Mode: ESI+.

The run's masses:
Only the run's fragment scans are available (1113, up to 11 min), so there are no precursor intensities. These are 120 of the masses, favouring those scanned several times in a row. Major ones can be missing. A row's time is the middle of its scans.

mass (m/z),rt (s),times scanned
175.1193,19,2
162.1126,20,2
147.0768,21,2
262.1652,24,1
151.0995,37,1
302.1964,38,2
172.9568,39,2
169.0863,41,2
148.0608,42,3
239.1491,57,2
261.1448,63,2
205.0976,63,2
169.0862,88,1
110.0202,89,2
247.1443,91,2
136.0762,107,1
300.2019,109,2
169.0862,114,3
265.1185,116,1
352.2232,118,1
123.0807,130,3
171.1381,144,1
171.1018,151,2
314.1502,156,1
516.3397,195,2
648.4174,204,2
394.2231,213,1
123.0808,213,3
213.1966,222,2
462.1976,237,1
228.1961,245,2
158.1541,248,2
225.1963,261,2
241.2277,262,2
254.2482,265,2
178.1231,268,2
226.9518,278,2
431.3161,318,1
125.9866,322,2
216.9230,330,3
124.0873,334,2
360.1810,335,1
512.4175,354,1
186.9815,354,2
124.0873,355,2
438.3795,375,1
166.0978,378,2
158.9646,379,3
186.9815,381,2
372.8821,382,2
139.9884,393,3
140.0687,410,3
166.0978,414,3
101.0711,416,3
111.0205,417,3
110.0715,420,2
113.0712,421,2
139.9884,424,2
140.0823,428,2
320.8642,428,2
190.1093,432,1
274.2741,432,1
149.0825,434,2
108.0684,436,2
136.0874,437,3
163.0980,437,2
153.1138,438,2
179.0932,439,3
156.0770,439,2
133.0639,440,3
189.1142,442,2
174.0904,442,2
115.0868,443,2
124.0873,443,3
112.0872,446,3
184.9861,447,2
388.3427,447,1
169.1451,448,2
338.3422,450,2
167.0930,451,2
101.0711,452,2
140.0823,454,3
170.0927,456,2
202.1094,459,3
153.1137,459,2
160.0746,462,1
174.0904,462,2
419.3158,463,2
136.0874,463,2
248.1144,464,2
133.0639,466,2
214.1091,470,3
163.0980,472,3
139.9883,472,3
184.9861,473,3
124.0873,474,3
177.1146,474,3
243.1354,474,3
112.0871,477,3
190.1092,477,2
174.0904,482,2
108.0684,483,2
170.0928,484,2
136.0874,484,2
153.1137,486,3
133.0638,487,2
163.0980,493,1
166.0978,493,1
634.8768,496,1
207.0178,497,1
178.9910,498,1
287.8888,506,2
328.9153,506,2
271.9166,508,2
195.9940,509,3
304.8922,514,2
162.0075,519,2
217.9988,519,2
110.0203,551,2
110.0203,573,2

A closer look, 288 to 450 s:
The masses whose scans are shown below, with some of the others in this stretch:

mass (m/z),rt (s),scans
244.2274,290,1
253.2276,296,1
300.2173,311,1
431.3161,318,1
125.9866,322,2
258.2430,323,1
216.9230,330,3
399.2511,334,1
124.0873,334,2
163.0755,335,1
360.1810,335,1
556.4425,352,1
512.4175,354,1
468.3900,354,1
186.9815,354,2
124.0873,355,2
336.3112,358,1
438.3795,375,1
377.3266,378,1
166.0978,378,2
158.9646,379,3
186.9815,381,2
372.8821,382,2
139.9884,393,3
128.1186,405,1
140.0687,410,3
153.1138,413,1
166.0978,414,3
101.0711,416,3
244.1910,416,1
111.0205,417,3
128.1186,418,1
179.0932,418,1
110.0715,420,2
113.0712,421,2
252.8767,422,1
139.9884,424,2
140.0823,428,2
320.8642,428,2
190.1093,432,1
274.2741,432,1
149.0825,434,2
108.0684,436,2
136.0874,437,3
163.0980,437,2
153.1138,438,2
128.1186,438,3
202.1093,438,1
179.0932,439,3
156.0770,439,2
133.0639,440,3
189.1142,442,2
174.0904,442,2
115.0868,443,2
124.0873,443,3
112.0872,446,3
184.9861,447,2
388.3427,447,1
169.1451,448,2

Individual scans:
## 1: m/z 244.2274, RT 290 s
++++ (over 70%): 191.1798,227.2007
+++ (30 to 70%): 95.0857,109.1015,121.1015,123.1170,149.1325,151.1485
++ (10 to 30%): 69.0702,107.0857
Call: Ion formula C14H30NO2+; adduct and structure open. (p = 1.00).
Peak assignments: 69.0702 C5H9+ (C9H21NO2 lost); 95.0857 C7H11+; 107.0857 C8H11+; 109.1015 C8H13+; 121.1015 C9H13+; 123.1170 C9H15+; 149.1325 C11H17+; 151.1485 C11H19+; 191.1798 C14H23+ (2 H2O + NH3 lost); 227.2007 C14H27O2+ (NH3 lost)

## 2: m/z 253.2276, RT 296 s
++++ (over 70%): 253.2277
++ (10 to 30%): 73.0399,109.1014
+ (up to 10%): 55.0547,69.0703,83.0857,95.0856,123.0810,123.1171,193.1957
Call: Ion formula C15H29N2O+; adduct and structure open. (p = 0.97).
Peak assignments: 55.0547 C4H7+ (C11H22N2O lost); 69.0703 C5H9+ (C10H20N2O lost); 73.0399 C2H5N2O+ (C13H24 lost); 83.0857 C6H11+ (C9H18N2O lost); 95.0856 C7H11+ (C8H18N2O lost); 109.1014 C8H13+ (C7H16N2O lost); 123.0810 C8H11O+ (C7H18N2 lost); 123.1171 C9H15+ (C6H14N2O lost); 193.1957 C14H25+ (CH4N2O lost); 253.2277 C15H29N2O+ (precursor)

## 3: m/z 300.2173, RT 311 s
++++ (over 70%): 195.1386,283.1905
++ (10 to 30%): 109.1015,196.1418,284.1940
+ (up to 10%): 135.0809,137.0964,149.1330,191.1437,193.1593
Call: Ion formula C16H30NO4+; adduct and structure open. (p = 1.00).
Peak assignments: 109.1015 C8H13+ (C8H17NO4 lost); 135.0809 C9H11O+; 137.0964 C9H13O+ (C7H17NO3 lost); 149.1330 C11H17+ (C5H13NO4 lost); 191.1437 C13H19O+; 193.1593 C13H21O+ (C3H9NO3 lost); 195.1386 C12H19O2+ (C4H11NO2 lost); 283.1905 C16H27O4+ (NH3 lost)

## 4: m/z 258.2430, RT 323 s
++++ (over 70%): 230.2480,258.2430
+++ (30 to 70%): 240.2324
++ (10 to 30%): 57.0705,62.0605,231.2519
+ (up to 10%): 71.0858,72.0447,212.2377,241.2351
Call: Ion C15H32NO2+, likely [M+H]+ of C15H31NO2; structure open. (p = 0.93). Likely class: Carboxylic acids and derivatives.
Peak assignments: 57.0705 C4H9+; 62.0605 C2H8NO+ (C13H24O lost); 71.0858 C5H11+ (C10H21NO2 lost); 72.0447 C3H6NO+ (C12H26O lost); 212.2377 C14H30N+ (CH2O2 lost); 230.2480 C14H32NO+ (CO lost); 240.2324 C15H30NO+ (H2O lost); 258.2430 C15H32NO2+ (precursor)
Chance of each structure for C15H31NO2 [M+H]+: CCCCCCCCCCCCN(C=O)CCO (in silico) 0.20; none of these 0.80

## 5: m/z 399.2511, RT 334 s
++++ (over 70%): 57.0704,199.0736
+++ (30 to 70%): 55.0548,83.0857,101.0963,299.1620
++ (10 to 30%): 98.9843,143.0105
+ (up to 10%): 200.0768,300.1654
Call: Best structure, with high confidence: Tri(butoxyethyl)phosphate, CCCCOCCOP(=O)(OCCOCCCC)OCCOCCCC (C18H39O7P, [M+H]+). (p = 0.96). Likely class: Organic phosphoric acids and derivatives.
Peak assignments: 55.0548 C4H7+; 57.0704 C4H9+ (*CCCC); 83.0857 C6H11+; 98.9843 H4O4P+; 101.0963 C6H13O+ (*CCOCCCC); 143.0105 C2H8O5P+; 199.0736 C6H16O5P+; 299.1620 C12H28O6P+ (*OP(=O)(OCCOCCCC)OCCOCCCC)
Chance of each structure for C18H39O7P [M+H]+: Tri(butoxyethyl)phosphate, CCCCOCCOP(=O)(OCCOCCCC)OCCOCCCC 0.96; none of these 0.04

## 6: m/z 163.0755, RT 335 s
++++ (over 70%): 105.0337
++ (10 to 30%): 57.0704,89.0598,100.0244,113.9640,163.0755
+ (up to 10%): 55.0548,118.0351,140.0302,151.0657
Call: Ion formula C10H11O2+; adduct and structure open. (p = 0.98).
Peak assignments: 55.0548 C4H7+ (C6H4O2 lost); 105.0337 C7H5O+ (C3H6O lost); 163.0755 C10H11O2+ (precursor)

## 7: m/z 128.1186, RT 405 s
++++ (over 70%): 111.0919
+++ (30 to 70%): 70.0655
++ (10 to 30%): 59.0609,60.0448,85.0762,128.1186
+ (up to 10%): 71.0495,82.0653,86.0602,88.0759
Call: Ion formula C6H14N3+; adduct and structure open. (p = 1.00).
Peak assignments: 59.0609 C2H7N2+ (C4H7N lost); 70.0655 C4H8N+ (C2H6N2 lost); 82.0653 C5H8N+ (CH6N2 lost); 85.0762 C4H9N2+ (C2H5N lost); 111.0919 C6H11N2+ (NH3 lost); 128.1186 C6H14N3+ (precursor)
Chance of each structure for C6H13N3 [M+H]+: 2-(2-methyl-4,5-dihydroimidazol-1-yl)ethanamine, CC1=NCCN1CCN 0.10; none of these 0.90

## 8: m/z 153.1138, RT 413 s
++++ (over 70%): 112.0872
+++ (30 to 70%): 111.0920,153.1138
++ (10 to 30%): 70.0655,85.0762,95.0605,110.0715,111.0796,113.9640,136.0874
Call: Ion formula C7H13N4+; adduct and structure open. (p = 1.00).
Peak assignments: 70.0655 C4H8N+ (C3H5N3 lost); 85.0762 C4H9N2+ (C3H4N2 lost); 95.0605 C5H7N2+ (C2H6N2 lost); 110.0715 C5H8N3+ (C2H5N lost); 111.0920 C6H11N2+ (CH2N2 lost); 112.0872 C5H10N3+ (C2H3N lost); 136.0874 C7H10N3+ (NH3 lost); 153.1138 C7H13N4+ (precursor)

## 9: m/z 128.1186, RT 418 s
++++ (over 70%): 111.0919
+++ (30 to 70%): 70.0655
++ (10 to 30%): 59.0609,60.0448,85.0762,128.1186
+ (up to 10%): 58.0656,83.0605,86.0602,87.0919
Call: Ion formula C6H14N3+; adduct and structure open. (p = 1.00).
Peak assignments: 58.0656 C3H8N+ (C3H6N2 lost); 59.0609 C2H7N2+ (C4H7N lost); 70.0655 C4H8N+ (C2H6N2 lost); 83.0605 C4H7N2+ (C2H7N lost); 85.0762 C4H9N2+ (C2H5N lost); 87.0919 C4H11N2+ (C2H3N lost); 111.0919 C6H11N2+ (NH3 lost); 128.1186 C6H14N3+ (precursor)
Chance of each structure for C6H13N3 [M+H]+: 2-(2-methyl-4,5-dihydroimidazol-1-yl)ethanamine, CC1=NCCN1CCN 0.10; none of these 0.90

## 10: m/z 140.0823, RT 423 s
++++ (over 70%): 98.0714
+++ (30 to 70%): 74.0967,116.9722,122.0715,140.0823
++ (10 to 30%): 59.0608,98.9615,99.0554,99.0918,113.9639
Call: Ion C6H10N3O+, likely [M+H]+ of C6H9N3O; structure open. (p = 0.90).
Peak assignments: 59.0608 C2H7N2+ (C4H3NO lost); 98.0714 C4H8N3+ (C2H2O lost); 99.0554 C4H7N2O+ (C2H3N lost); 122.0715 C6H8N3+ (H2O lost); 140.0823 C6H10N3O+ (precursor)

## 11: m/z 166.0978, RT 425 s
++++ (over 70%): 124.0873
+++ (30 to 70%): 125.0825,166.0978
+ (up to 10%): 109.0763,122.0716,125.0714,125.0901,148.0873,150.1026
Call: Ion C8H12N3O+, likely [M+H]+ of C8H11N3O; structure open. (p = 0.90).
Peak assignments: 109.0763 C6H9N2+ (C2H3NO lost); 122.0716 C6H8N3+ (C2H4O lost); 124.0873 C6H10N3+ (C2H2O lost); 125.0714 C6H9N2O+ (C2H3N lost); 148.0873 C8H10N3+ (H2O lost); 166.0978 C8H12N3O+ (precursor)
Chance of each structure for C8H11N3O [M+H]+: N-(2,5-dimethylpyrimidin-4-yl)acetamide, CC(=O)Nc1nc(C)ncc1C (in silico) 0.09; CC(=O)Nc1cnc(C)nc1C (in silico) 0.04; CC(=O)Nc1nc(C)cnc1C (in silico) 0.04; none of these 0.83

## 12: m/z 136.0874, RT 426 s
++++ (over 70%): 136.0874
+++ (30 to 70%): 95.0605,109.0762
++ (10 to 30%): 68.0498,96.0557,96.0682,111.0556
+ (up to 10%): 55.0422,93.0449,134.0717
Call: Ion formula C7H10N3+; adduct and structure open. (p = 0.94).
Peak assignments: 68.0498 C4H6N+ (C3H4N2 lost); 93.0449 C5H5N2+ (C2H5N lost); 95.0605 C5H7N2+ (C2H3N lost); 96.0557 C4H6N3+ (C3H4 lost); 109.0762 C6H9N2+ (HCN lost); 136.0874 C7H10N3+ (precursor)

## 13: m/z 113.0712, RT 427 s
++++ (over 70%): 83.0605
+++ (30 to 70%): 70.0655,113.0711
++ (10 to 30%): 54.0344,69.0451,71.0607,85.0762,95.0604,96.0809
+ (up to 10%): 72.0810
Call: Ion C5H9N2O+, likely [M+H]+ of C5H8N2O; structure open. (p = 0.77).
Peak assignments: 54.0344 C3H4N+ (C2H5NO lost); 69.0451 C3H5N2+ (C2H4O lost); 70.0655 C4H8N+ (HNCO lost); 71.0607 C3H7N2+ (C2H2O lost); 83.0605 C4H7N2+ (CH2O lost); 85.0762 C4H9N2+ (CO lost); 95.0604 C5H7N2+ (H2O lost); 113.0711 C5H9N2O+ (precursor)

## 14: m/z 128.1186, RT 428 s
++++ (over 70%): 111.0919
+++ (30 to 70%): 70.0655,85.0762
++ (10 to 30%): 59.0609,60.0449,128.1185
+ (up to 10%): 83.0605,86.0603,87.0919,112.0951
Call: Ion formula C6H14N3+; adduct and structure open. (p = 1.00).
Peak assignments: 59.0609 C2H7N2+ (C4H7N lost); 70.0655 C4H8N+ (C2H6N2 lost); 83.0605 C4H7N2+ (C2H7N lost); 85.0762 C4H9N2+ (C2H5N lost); 87.0919 C4H11N2+ (C2H3N lost); 111.0919 C6H11N2+ (NH3 lost); 128.1185 C6H14N3+ (precursor)
Chance of each structure for C6H13N3 [M+H]+: 2-(2-methyl-4,5-dihydroimidazol-1-yl)ethanamine, CC1=NCCN1CCN 0.10; none of these 0.90

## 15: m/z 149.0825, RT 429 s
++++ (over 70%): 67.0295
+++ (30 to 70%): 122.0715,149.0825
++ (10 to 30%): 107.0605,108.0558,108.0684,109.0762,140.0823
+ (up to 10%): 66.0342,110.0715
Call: Ion formula C7H9N4+; adduct and structure open. (p = 1.00).
Peak assignments: 66.0342 C4H4N+ (C3H5N3 lost); 67.0295 C3H3N2+ (C4H6N2 lost); 107.0605 C6H7N2+ (CH2N2 lost); 108.0558 C5H6N3+ (C2H3N lost); 108.0684 C6H8N2+•; 109.0762 C6H9N2+ (CN2 lost); 110.0715 C5H8N3+ (C2HN lost); 122.0715 C6H8N3+ (HCN lost); 149.0825 C7H9N4+ (precursor)

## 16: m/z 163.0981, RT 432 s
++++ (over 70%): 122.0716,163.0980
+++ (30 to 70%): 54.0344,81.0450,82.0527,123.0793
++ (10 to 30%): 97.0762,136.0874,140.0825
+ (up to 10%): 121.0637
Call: Ion formula C8H11N4+; adduct and structure open. (p = 1.00).
Peak assignments: 54.0344 C3H4N+ (C5H7N3 lost); 81.0450 C4H5N2+ (C4H6N2 lost); 97.0762 C5H9N2+ (C3H2N2 lost); 122.0716 C6H8N3+ (C2H3N lost); 123.0793 C6H9N3+•; 136.0874 C7H10N3+ (HCN lost); 163.0980 C8H11N4+ (precursor)

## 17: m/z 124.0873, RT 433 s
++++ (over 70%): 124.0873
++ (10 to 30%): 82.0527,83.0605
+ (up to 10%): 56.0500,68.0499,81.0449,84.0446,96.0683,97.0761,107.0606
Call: Ion formula C6H10N3+; adduct and structure open. (p = 1.00).
Peak assignments: 56.0500 C3H6N+ (C3H4N2 lost); 68.0499 C4H6N+ (C2H4N2 lost); 81.0449 C4H5N2+ (C2H5N lost); 83.0605 C4H7N2+ (C2H3N lost); 97.0761 C5H9N2+ (HCN lost); 107.0606 C6H7N2+ (NH3 lost); 124.0873 C6H10N3+ (precursor)

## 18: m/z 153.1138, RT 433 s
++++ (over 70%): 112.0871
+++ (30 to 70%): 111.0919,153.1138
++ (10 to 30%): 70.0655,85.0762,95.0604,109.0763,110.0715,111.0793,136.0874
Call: Ion formula C7H13N4+; adduct and structure open. (p = 1.00).
Peak assignments: 70.0655 C4H8N+ (C3H5N3 lost); 85.0762 C4H9N2+ (C3H4N2 lost); 95.0604 C5H7N2+ (C2H6N2 lost); 109.0763 C6H9N2+ (CH4N2 lost); 110.0715 C5H8N3+ (C2H5N lost); 111.0919 C6H11N2+ (CH2N2 lost); 112.0871 C5H10N3+ (C2H3N lost); 136.0874 C7H10N3+ (NH3 lost); 153.1138 C7H13N4+ (precursor)

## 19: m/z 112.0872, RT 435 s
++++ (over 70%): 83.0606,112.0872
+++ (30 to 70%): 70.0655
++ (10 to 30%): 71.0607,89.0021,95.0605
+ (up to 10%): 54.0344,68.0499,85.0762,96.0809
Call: Ion formula C5H10N3+; adduct and structure open. (p = 1.00).
Peak assignments: 54.0344 C3H4N+ (C2H6N2 lost); 68.0499 C4H6N+ (CH4N2 lost); 70.0655 C4H8N+ (CH2N2 lost); 71.0607 C3H7N2+ (C2H3N lost); 83.0606 C4H7N2+ (CH3N lost); 85.0762 C4H9N2+ (HCN lost); 95.0605 C5H7N2+ (NH3 lost); 112.0872 C5H10N3+ (precursor)

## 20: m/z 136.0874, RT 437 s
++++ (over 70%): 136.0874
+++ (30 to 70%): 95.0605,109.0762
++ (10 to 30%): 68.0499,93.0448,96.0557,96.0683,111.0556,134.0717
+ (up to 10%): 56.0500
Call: Ion formula C7H10N3+; adduct and structure open. (p = 0.94).
Peak assignments: 56.0500 C3H6N+ (C4H4N2 lost); 68.0499 C4H6N+ (C3H4N2 lost); 93.0448 C5H5N2+ (C2H5N lost); 95.0605 C5H7N2+ (C2H3N lost); 96.0557 C4H6N3+ (C3H4 lost); 109.0762 C6H9N2+ (HCN lost); 136.0874 C7H10N3+ (precursor)

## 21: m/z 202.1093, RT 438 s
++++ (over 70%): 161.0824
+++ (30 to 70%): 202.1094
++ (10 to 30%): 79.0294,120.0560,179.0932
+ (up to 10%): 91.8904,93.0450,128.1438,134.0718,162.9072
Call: Ion formula C10H12N5+; adduct and structure open. (p = 0.99).
Peak assignments: 79.0294 C4H3N2+ (C6H9N3 lost); 93.0450 C5H5N2+ (C5H7N3 lost); 120.0560 C6H6N3+ (C4H6N2 lost); 134.0718 C7H8N3+ (C3H4N2 lost); 161.0824 C8H9N4+ (C2H3N lost); 202.1094 C10H12N5+ (precursor)

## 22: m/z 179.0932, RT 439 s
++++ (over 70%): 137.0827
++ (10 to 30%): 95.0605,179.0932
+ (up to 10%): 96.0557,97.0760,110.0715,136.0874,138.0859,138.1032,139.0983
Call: Ion formula C8H11N4O+; adduct and structure open. (p = 0.96).
Peak assignments: 95.0605 C5H7N2+ (C3H4N2O lost); 96.0557 C4H6N3+ (C4H5NO lost); 97.0760 C5H9N2+ (C3H2N2O lost); 110.0715 C5H8N3+ (C3H3NO lost); 136.0874 C7H10N3+ (HNCO lost); 137.0827 C6H9N4+ (C2H2O lost); 179.0932 C8H11N4O+ (precursor)

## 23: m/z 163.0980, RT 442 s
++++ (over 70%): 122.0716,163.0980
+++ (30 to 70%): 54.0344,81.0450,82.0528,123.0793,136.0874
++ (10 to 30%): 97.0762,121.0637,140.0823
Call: Ion formula C8H11N4+; adduct and structure open. (p = 1.00).
Peak assignments: 54.0344 C3H4N+ (C5H7N3 lost); 81.0450 C4H5N2+ (C4H6N2 lost); 97.0762 C5H9N2+ (C3H2N2 lost); 121.0637 C6H7N3+•; 122.0716 C6H8N3+ (C2H3N lost); 123.0793 C6H9N3+•; 136.0874 C7H10N3+ (HCN lost); 163.0980 C8H11N4+ (precursor)

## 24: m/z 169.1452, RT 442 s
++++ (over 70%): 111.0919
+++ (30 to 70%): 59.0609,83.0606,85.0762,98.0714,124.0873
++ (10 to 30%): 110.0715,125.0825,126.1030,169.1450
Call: Ion formula C8H17N4+; adduct and structure open. (p = 0.99).
Peak assignments: 59.0609 C2H7N2+ (C6H10N2 lost); 83.0606 C4H7N2+ (C4H10N2 lost); 85.0762 C4H9N2+ (C4H8N2 lost); 98.0714 C4H8N3+ (C4H9N lost); 110.0715 C5H8N3+ (C3H9N lost); 111.0919 C6H11N2+ (C2H6N2 lost); 124.0873 C6H10N3+ (C2H7N lost); 125.0825 C5H9N4+ (C3H8 lost); 126.1030 C6H12N3+ (C2H5N lost); 169.1450 C8H17N4+ (precursor)

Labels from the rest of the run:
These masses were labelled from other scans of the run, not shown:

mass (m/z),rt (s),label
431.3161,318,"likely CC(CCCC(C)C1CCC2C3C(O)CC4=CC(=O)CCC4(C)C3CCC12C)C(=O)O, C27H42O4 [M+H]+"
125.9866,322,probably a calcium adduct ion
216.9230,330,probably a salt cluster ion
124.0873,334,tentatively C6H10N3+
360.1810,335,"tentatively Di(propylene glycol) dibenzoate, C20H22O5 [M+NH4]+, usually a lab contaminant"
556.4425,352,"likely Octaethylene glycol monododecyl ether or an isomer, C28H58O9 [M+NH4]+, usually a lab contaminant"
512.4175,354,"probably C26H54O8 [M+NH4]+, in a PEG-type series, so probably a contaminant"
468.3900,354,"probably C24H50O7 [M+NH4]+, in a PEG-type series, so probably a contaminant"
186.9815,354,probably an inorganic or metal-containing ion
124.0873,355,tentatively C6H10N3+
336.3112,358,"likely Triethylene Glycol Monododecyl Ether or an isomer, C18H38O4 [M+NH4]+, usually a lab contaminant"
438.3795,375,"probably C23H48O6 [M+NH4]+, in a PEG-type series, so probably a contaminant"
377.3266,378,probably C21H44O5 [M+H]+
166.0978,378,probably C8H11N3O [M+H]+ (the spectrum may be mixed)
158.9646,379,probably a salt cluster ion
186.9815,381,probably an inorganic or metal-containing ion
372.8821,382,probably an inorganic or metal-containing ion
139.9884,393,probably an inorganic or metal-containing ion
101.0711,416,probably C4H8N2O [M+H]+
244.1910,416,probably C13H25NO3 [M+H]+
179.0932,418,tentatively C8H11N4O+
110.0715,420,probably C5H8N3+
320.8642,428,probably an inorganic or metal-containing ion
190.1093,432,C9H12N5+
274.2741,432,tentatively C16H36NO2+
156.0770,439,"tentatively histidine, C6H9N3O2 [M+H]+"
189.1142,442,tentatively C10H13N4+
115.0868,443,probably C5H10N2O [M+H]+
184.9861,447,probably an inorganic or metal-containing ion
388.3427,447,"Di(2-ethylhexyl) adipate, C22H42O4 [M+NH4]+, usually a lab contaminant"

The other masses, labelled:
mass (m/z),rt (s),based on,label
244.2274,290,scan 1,C14H30NO2+
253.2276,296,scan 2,C15H29N2O+
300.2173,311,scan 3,C16H30NO4+
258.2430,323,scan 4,probably C15H31NO2 [M+H]+
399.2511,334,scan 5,"Tri(butoxyethyl)phosphate, C18H39O7P [M+H]+, usually a lab contaminant"
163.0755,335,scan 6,C10H11O2+
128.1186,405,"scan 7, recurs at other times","C6H14N3+ (perhaps background, or a peak's tail)"
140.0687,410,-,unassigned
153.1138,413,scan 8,C7H13N4+
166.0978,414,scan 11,probably C8H11N3O [M+H]+
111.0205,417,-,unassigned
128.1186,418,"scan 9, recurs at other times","C6H14N3+ (perhaps background, or a peak's tail)"
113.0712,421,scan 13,probably C5H8N2O [M+H]+
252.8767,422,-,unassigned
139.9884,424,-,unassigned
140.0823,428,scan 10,probably C6H9N3O [M+H]+
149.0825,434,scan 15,C7H9N4+
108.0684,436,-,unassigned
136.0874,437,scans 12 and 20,C7H10N3+
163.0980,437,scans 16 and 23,C8H11N4+
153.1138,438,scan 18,C7H13N4+
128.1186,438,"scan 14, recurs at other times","C6H14N3+ (perhaps background, or a peak's tail)"
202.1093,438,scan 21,C10H12N5+
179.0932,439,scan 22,C8H11N4O+
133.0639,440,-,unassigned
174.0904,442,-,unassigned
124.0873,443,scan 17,C6H10N3+
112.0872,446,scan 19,C5H10N3+
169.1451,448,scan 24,C8H17N4+